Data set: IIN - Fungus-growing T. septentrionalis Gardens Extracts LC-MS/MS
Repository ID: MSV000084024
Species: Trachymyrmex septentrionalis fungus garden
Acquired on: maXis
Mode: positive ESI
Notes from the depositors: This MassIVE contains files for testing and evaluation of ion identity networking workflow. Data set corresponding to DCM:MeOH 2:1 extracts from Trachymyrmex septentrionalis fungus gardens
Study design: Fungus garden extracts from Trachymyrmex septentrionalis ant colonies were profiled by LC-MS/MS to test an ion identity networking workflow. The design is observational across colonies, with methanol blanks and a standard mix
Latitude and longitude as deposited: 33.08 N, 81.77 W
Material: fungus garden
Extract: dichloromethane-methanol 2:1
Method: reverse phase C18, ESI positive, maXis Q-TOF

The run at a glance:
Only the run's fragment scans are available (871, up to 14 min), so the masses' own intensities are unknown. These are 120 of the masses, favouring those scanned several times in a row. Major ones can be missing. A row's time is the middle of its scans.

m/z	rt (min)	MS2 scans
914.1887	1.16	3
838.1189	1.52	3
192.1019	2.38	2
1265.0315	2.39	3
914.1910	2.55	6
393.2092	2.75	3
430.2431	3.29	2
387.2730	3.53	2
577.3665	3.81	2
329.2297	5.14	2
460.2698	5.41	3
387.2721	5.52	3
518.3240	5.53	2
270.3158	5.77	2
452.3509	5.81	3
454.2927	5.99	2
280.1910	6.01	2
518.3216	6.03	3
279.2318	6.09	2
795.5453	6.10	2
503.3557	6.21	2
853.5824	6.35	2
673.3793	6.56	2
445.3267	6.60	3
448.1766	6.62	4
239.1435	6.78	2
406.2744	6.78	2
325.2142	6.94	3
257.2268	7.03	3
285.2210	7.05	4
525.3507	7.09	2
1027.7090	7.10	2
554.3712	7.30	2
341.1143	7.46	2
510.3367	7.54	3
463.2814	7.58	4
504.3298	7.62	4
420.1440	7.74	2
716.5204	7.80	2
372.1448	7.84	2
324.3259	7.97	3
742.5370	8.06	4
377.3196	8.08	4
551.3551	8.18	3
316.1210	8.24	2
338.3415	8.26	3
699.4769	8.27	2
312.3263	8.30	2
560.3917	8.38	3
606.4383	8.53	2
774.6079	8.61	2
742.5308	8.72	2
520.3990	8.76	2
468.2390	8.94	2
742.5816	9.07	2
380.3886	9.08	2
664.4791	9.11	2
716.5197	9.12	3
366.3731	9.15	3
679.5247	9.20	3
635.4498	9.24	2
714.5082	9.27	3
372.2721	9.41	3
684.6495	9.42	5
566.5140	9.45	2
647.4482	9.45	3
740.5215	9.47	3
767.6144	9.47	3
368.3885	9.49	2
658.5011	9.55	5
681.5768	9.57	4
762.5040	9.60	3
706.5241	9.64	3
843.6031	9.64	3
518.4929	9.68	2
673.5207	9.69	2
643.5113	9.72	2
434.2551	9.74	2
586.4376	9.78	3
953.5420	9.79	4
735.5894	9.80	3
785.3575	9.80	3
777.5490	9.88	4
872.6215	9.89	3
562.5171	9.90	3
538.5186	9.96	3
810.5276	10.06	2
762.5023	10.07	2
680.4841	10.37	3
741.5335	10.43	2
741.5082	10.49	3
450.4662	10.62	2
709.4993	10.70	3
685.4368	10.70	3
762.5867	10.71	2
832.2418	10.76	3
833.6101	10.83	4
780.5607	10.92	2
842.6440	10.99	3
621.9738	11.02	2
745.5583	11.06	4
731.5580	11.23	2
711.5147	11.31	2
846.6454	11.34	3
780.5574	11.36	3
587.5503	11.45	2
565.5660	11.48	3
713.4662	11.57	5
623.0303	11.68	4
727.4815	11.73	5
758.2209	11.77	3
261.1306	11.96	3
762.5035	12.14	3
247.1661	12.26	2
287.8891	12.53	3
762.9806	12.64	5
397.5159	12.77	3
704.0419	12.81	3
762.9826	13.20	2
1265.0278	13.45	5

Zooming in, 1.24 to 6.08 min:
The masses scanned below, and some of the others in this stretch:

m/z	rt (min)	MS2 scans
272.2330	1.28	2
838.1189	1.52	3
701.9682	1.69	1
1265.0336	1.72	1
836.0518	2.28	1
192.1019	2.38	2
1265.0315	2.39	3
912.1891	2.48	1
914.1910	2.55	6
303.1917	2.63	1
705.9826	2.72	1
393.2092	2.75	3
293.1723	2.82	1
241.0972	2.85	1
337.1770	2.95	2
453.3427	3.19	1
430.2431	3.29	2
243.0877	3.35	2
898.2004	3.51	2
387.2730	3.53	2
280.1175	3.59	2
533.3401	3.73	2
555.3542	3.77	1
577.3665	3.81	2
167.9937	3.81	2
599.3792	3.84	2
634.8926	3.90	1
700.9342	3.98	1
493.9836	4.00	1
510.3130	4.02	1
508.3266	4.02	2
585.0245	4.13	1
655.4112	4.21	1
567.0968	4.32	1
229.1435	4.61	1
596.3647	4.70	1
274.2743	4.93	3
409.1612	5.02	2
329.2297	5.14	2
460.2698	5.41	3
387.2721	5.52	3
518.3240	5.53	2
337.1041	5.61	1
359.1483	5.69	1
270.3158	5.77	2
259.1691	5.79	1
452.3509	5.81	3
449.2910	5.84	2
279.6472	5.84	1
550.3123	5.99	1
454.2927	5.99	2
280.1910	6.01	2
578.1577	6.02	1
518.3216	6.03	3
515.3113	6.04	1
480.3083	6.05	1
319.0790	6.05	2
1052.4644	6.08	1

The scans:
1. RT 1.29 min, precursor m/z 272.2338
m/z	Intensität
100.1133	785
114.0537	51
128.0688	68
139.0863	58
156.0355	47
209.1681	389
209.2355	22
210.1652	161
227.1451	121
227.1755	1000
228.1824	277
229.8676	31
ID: Mass differences fit C2H7N to 227.1755. Small ions: 100.1133 C6H14N+.

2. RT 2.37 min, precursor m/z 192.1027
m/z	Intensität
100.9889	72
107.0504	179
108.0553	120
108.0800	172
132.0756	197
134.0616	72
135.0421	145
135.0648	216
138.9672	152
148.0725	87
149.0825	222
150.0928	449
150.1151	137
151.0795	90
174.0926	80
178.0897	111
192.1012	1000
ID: Tentative composition C11H14NO2+.

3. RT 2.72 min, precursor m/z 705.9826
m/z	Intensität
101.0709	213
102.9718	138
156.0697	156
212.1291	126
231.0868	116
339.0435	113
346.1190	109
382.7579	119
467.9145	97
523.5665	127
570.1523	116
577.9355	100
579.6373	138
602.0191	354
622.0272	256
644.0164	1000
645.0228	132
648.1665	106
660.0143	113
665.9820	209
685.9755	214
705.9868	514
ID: Mass differences fit HF to 685.9755. Small ions: 101.0709 C4H9N2O+.

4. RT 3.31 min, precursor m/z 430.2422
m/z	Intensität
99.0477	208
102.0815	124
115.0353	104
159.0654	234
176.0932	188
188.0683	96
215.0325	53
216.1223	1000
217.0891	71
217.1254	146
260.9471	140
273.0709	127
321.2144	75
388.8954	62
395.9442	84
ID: [M+H]+ of C21H35NO8, probably COC(=O)CCC(=O)OCCN1C(C)(C)CC(OC(=O)CCC(=O)OC)CC1(C)C. This scan alone may not settle the call.
Candidates for C21H35NO8 [M+H]+, with the chance of each:
  COC(=O)CCC(=O)OCCN1C(C)(C)CC(OC(=O)CCC(=O)OC)CC1(C)C: 0.73
  other: 0.27
Fragment ions:
  159.0654 = C7H11O4+ (piece *CCOC(=O)CCC(=O)OC)
  215.0325 = C12H7O4+
  216.1223 = C10H18NO4+

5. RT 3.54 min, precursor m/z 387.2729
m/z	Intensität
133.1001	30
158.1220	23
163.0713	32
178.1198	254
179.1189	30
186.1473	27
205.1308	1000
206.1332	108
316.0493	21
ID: Ion formula C20H36N4NaO2+; adduct and structure open.
Fragment ions:
  178.1198 = C9H17NNaO+
  205.1308 = C10H18N2NaO+

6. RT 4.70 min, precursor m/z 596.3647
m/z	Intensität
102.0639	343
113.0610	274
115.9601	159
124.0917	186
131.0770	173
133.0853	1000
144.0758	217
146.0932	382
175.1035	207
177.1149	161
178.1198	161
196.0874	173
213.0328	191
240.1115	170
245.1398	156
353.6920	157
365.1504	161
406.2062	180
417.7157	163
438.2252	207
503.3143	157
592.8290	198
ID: Small ions: 144.0758 C5H10N3O2+, 113.0610 C6H9O2+.

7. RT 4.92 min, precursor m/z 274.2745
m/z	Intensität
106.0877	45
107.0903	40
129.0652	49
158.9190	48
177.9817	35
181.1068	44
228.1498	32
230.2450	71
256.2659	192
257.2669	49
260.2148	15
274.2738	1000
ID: Ion formula C16H36NO2+; adduct and structure open. This scan alone may not settle the call.

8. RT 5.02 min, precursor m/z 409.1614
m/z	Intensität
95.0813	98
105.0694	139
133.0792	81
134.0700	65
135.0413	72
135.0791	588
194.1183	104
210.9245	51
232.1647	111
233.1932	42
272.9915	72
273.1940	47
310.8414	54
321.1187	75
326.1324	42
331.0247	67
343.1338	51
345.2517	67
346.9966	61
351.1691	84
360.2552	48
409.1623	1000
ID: Tentative composition C22H26NaO6+.
Fragment ions:
  105.0694 = C8H9+
  135.0413 = C6H8NaO2+
  409.1623 = precursor

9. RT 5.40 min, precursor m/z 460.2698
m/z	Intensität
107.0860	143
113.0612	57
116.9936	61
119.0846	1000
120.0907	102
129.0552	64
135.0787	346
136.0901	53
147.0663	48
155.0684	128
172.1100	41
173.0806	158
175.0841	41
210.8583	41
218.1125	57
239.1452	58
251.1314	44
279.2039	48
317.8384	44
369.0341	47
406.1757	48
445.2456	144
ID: Ion formula C26H38NO6+; adduct and structure open. This scan alone may not settle the call.
Fragment ions:
  107.0860 = C8H11+
  119.0846 = C9H11+
  129.0552 = C6H9O3+
  147.0663 = C6H11O4+
  173.0806 = C8H13O4+

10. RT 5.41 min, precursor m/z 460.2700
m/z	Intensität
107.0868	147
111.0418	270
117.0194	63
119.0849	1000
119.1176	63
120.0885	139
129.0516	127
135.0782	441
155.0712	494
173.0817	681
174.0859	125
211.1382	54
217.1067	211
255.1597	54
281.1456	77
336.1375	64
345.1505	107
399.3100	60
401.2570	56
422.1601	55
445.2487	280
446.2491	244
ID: Tentative composition C26H38NO6+.
Fragment ions:
  107.0868 = C8H11+
  117.0194 = C4H5O4+
  119.0849 = C9H11+
  155.0712 = C8H11O3+
  173.0817 = C8H13O4+
  217.1067 = C10H17O5+
  255.1597 = C14H23O4+

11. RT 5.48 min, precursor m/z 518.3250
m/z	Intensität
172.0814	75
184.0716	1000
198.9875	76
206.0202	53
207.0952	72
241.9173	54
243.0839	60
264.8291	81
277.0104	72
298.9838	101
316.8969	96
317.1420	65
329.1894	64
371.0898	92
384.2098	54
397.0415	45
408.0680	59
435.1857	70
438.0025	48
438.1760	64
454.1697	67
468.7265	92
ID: Ion formula C26H49NO7P+; adduct and structure open. Likely class: Glycerophospholipids. This scan alone may not settle the call.
Fragment ions:
  206.0202 = C6H9NO5P+
  329.1894 = C17H30O4P+

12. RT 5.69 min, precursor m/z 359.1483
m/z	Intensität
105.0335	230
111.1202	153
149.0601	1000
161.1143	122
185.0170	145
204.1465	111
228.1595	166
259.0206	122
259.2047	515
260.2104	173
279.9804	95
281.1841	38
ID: [M+H]+ of C20H22O6, probably Triethylene glycol dibenzoate, O=C(OCCOCCOCCOC(=O)c1ccccc1)c1ccccc1. Much of the strong signal is not assigned to this ion.

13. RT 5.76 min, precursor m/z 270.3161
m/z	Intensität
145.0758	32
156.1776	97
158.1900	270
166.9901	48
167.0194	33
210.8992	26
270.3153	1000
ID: Tentative composition C18H40N+.
Fragment ions:
  158.1900 = C10H24N+
  270.3153 = precursor

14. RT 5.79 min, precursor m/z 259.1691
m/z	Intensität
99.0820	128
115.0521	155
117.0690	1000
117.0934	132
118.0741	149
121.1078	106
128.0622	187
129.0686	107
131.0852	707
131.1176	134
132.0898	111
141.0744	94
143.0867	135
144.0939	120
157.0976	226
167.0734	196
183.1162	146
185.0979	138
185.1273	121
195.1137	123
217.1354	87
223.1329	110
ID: Ion C17H23O2+, likely [M+H]+ of C17H22O2; structure open.
Fragment ions:
  117.0690 = C9H9+
  129.0686 = C10H9+
  131.0852 = C10H11+
  143.0867 = C11H11+
  183.1162 = C14H15+ (C3H8O2 lost)

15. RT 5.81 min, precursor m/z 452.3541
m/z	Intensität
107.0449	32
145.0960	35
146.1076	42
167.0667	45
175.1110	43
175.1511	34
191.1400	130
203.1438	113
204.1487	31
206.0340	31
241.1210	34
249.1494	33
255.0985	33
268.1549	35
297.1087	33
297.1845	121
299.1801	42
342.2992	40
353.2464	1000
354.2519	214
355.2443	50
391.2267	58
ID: Ranked ion formulas (unconfirmed): C30H46NO2+, score 0.18.

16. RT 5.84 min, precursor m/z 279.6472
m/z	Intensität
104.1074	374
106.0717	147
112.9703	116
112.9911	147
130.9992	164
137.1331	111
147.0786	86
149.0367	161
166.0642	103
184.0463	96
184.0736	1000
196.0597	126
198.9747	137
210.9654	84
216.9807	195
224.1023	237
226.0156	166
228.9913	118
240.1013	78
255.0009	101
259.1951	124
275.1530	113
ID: Unassigned.

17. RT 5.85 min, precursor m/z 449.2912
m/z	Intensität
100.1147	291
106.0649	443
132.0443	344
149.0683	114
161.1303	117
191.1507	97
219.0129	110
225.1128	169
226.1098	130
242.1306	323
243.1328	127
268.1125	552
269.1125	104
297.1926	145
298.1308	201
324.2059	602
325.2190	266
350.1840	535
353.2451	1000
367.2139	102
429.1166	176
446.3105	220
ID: [M+H]+ of C27H36N4O2, probably O=C(Nc1ccc(Cc2ccc(NC(=O)NC3CCCCC3)cc2)cc1)NC1CCCCC1.
Candidates for C27H36N4O2 [M+H]+, with the chance of each:
  O=C(Nc1ccc(Cc2ccc(NC(=O)NC3CCCCC3)cc2)cc1)NC1CCCCC1: 0.71
  other: 0.29
Fragment ions:
  106.0649 = C7H8N+
  132.0443 = C8H6NO+
  191.1507 = C7H19N4O2+
  225.1128 = C13H13N4+
  324.2059 = C20H26N3O+ (piece *Nc1ccc(Cc2ccc(NC(=O)NC3CCCCC3)cc2)cc1)
  350.1840 = C21H24N3O2+ (piece *C(=O)Nc1ccc(Cc2ccc(NC(=O)NC3CCCCC3)cc2)cc1)
  353.2451 = C24H33O2+ (C3H4N4 lost)

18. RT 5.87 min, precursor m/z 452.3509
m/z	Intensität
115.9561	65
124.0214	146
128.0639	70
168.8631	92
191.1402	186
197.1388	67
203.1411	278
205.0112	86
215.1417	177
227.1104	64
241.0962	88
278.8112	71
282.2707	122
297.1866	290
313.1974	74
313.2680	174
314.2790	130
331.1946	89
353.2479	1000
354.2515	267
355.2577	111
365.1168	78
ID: Tentative composition C30H46NO2+. This scan alone may not settle the call.
Fragment ions:
  215.1417 = C15H19O+
  297.1866 = C20H25O2+
  353.2479 = C24H33O2+ (C6H13N lost)

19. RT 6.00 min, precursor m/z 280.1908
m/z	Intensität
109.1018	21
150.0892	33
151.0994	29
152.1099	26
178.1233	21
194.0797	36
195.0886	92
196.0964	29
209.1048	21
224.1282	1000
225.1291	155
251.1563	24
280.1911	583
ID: Ion C16H26NO3+, likely [M+H]+ of C16H25NO3; structure open.
Fragment ions:
  224.1282 = C12H18NO3+ (C4H8 lost)
  280.1911 = precursor

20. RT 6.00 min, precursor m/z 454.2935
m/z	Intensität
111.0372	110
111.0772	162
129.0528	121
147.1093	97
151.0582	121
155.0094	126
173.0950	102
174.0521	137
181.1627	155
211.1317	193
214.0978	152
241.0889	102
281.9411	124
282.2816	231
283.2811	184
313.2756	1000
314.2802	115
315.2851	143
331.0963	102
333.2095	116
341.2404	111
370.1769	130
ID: Fragments are those of a lysophosphatidylethanolamine. Mass fits LPE 16:0, C21H44NO7P, as [M+H]+. The spectrum gives chain length, not branching or attachment site.
Fragment ions:
  155.0094 = C3H8O5P+
  173.0950 = C12H13O+
  174.0521 = C3H13NO5P+
  211.1317 = C12H19O3+
  313.2756 = C19H37O3+

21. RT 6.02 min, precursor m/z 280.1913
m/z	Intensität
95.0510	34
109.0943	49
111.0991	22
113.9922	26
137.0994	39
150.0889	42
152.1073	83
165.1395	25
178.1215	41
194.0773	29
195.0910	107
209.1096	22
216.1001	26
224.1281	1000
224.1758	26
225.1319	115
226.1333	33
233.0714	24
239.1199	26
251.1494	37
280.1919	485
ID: Tentative composition C16H26NO3+. This scan alone may not settle the call.
Candidates for C16H25NO3 [M+H]+, with the chance of each:
  Axomadol, COc1cccc(C2(O)CC(O)CCC2CN(C)C)c1: 0.11
  other: 0.89
Fragment ions:
  152.1073 = C9H14NO+
  178.1215 = C11H16NO+
  224.1281 = C12H18NO3+ (C4H8 lost)
  280.1919 = precursor

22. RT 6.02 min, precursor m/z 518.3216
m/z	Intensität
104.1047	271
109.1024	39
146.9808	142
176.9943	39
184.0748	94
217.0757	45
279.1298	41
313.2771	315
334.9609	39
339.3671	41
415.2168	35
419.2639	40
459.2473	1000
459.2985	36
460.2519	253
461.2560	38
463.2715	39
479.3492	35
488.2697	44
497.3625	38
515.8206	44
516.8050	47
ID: [M+Na]+ of LPC 16:0, C24H50NO7P.
Fragment ions:
  146.9808 = C2H5NaO4P+
  459.2473 = C21H41NaO7P+ (C3H9N lost)

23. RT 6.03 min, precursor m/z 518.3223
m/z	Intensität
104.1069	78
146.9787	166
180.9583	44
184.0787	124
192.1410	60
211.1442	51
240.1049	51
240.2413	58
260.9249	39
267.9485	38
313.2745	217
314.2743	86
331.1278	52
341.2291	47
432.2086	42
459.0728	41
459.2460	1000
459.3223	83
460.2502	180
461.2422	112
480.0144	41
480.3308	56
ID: [M+Na]+ of LPC 16:0, C24H50NO7P.
Fragment ions:
  104.1069 = C5H14NO+
  313.2745 = C19H37O3+
  331.1278 = C13H25NaO6P+
  432.2086 = C18H36NNaO7P+ (C6H14 lost)
  459.2460 = C21H41NaO7P+ (C3H9N lost)
  459.3223 = C23H49NaO5P+ (CHNO2 lost)

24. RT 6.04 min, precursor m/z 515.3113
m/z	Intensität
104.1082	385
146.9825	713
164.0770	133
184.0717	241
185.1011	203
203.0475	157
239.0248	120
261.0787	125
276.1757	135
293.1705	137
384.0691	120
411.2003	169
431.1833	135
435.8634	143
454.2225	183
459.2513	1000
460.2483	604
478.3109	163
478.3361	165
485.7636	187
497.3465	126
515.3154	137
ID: Mass differences fit C4H8 to 459.2513. Small ions: 104.1082 C5H14NO+. Commonly read as 104.1082 (choline), though other structures fit.

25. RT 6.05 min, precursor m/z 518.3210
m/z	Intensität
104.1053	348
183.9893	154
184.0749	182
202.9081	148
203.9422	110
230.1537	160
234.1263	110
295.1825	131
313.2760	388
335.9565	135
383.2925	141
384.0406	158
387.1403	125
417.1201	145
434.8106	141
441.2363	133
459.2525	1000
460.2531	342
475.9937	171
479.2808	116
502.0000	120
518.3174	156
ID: Ion formula C24H50NNaO7P+; adduct and structure open.

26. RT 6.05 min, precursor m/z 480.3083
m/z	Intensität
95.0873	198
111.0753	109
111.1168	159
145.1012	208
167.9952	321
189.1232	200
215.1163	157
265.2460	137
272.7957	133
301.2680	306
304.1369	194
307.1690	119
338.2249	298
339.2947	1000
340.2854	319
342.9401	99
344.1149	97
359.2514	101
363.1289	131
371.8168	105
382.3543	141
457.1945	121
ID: Tentative composition C23H47NO7P+.

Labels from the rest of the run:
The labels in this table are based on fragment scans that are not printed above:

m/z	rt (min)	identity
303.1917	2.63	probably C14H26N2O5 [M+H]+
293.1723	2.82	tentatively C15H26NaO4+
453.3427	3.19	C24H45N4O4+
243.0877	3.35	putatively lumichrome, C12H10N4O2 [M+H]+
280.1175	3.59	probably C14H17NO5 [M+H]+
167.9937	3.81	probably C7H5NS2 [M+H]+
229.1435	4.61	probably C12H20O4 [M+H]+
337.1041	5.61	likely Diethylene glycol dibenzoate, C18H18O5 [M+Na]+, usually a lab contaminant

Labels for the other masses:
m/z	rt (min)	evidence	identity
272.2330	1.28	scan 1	no label
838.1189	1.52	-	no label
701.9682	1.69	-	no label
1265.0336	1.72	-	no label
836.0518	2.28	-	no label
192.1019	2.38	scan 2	tentatively C11H14NO2+
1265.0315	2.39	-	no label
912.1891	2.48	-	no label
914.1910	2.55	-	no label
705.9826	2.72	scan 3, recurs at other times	no label (perhaps background, or a peak's tail)
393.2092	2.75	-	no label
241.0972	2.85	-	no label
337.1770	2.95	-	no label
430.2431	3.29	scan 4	likely COC(=O)CCC(=O)OCCN1C(C)(C)CC(OC(=O)CCC(=O)OC)CC1(C)C, C21H35NO8 [M+H]+, usually a lab contaminant
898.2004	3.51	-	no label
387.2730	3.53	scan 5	C20H36N4NaO2+
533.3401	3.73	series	likely an ethoxylated polymer, in a series 44.026 Da apart in neutral mass
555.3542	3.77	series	likely an ethoxylated polymer, in a series 44.026 Da apart in neutral mass
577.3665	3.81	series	likely an ethoxylated polymer, in a series 44.026 Da apart in neutral mass
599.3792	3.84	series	likely an ethoxylated polymer, in a series 44.026 Da apart in neutral mass
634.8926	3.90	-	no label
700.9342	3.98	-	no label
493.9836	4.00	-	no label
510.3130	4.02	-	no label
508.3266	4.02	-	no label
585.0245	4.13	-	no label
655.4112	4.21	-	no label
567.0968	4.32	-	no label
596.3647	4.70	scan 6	no label
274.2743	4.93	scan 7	probably C16H36NO2+
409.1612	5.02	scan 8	tentatively C22H26NaO6+
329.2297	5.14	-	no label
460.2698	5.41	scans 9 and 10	probably C26H38NO6+
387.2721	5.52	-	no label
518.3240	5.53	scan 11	probably C26H49NO7P+
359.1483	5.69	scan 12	likely Triethylene glycol dibenzoate, C20H22O6 [M+H]+ (the spectrum may be mixed), usually a lab contaminant
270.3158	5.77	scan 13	tentatively C18H40N+
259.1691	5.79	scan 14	probably C17H22O2 [M+H]+
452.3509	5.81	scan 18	tentatively C30H46NO2+
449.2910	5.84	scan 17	likely O=C(Nc1ccc(Cc2ccc(NC(=O)NC3CCCCC3)cc2)cc1)NC1CCCCC1, C27H36N4O2 [M+H]+, usually a lab contaminant
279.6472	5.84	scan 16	no label
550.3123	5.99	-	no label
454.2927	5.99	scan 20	LPE 16:0, C21H44NO7P [M+H]+
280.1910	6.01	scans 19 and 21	probably C16H25NO3 [M+H]+
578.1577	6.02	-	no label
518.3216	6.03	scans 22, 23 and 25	LPC 16:0, C24H50NO7P [M+Na]+
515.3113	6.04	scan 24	no label
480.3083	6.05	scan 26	tentatively C23H47NO7P+
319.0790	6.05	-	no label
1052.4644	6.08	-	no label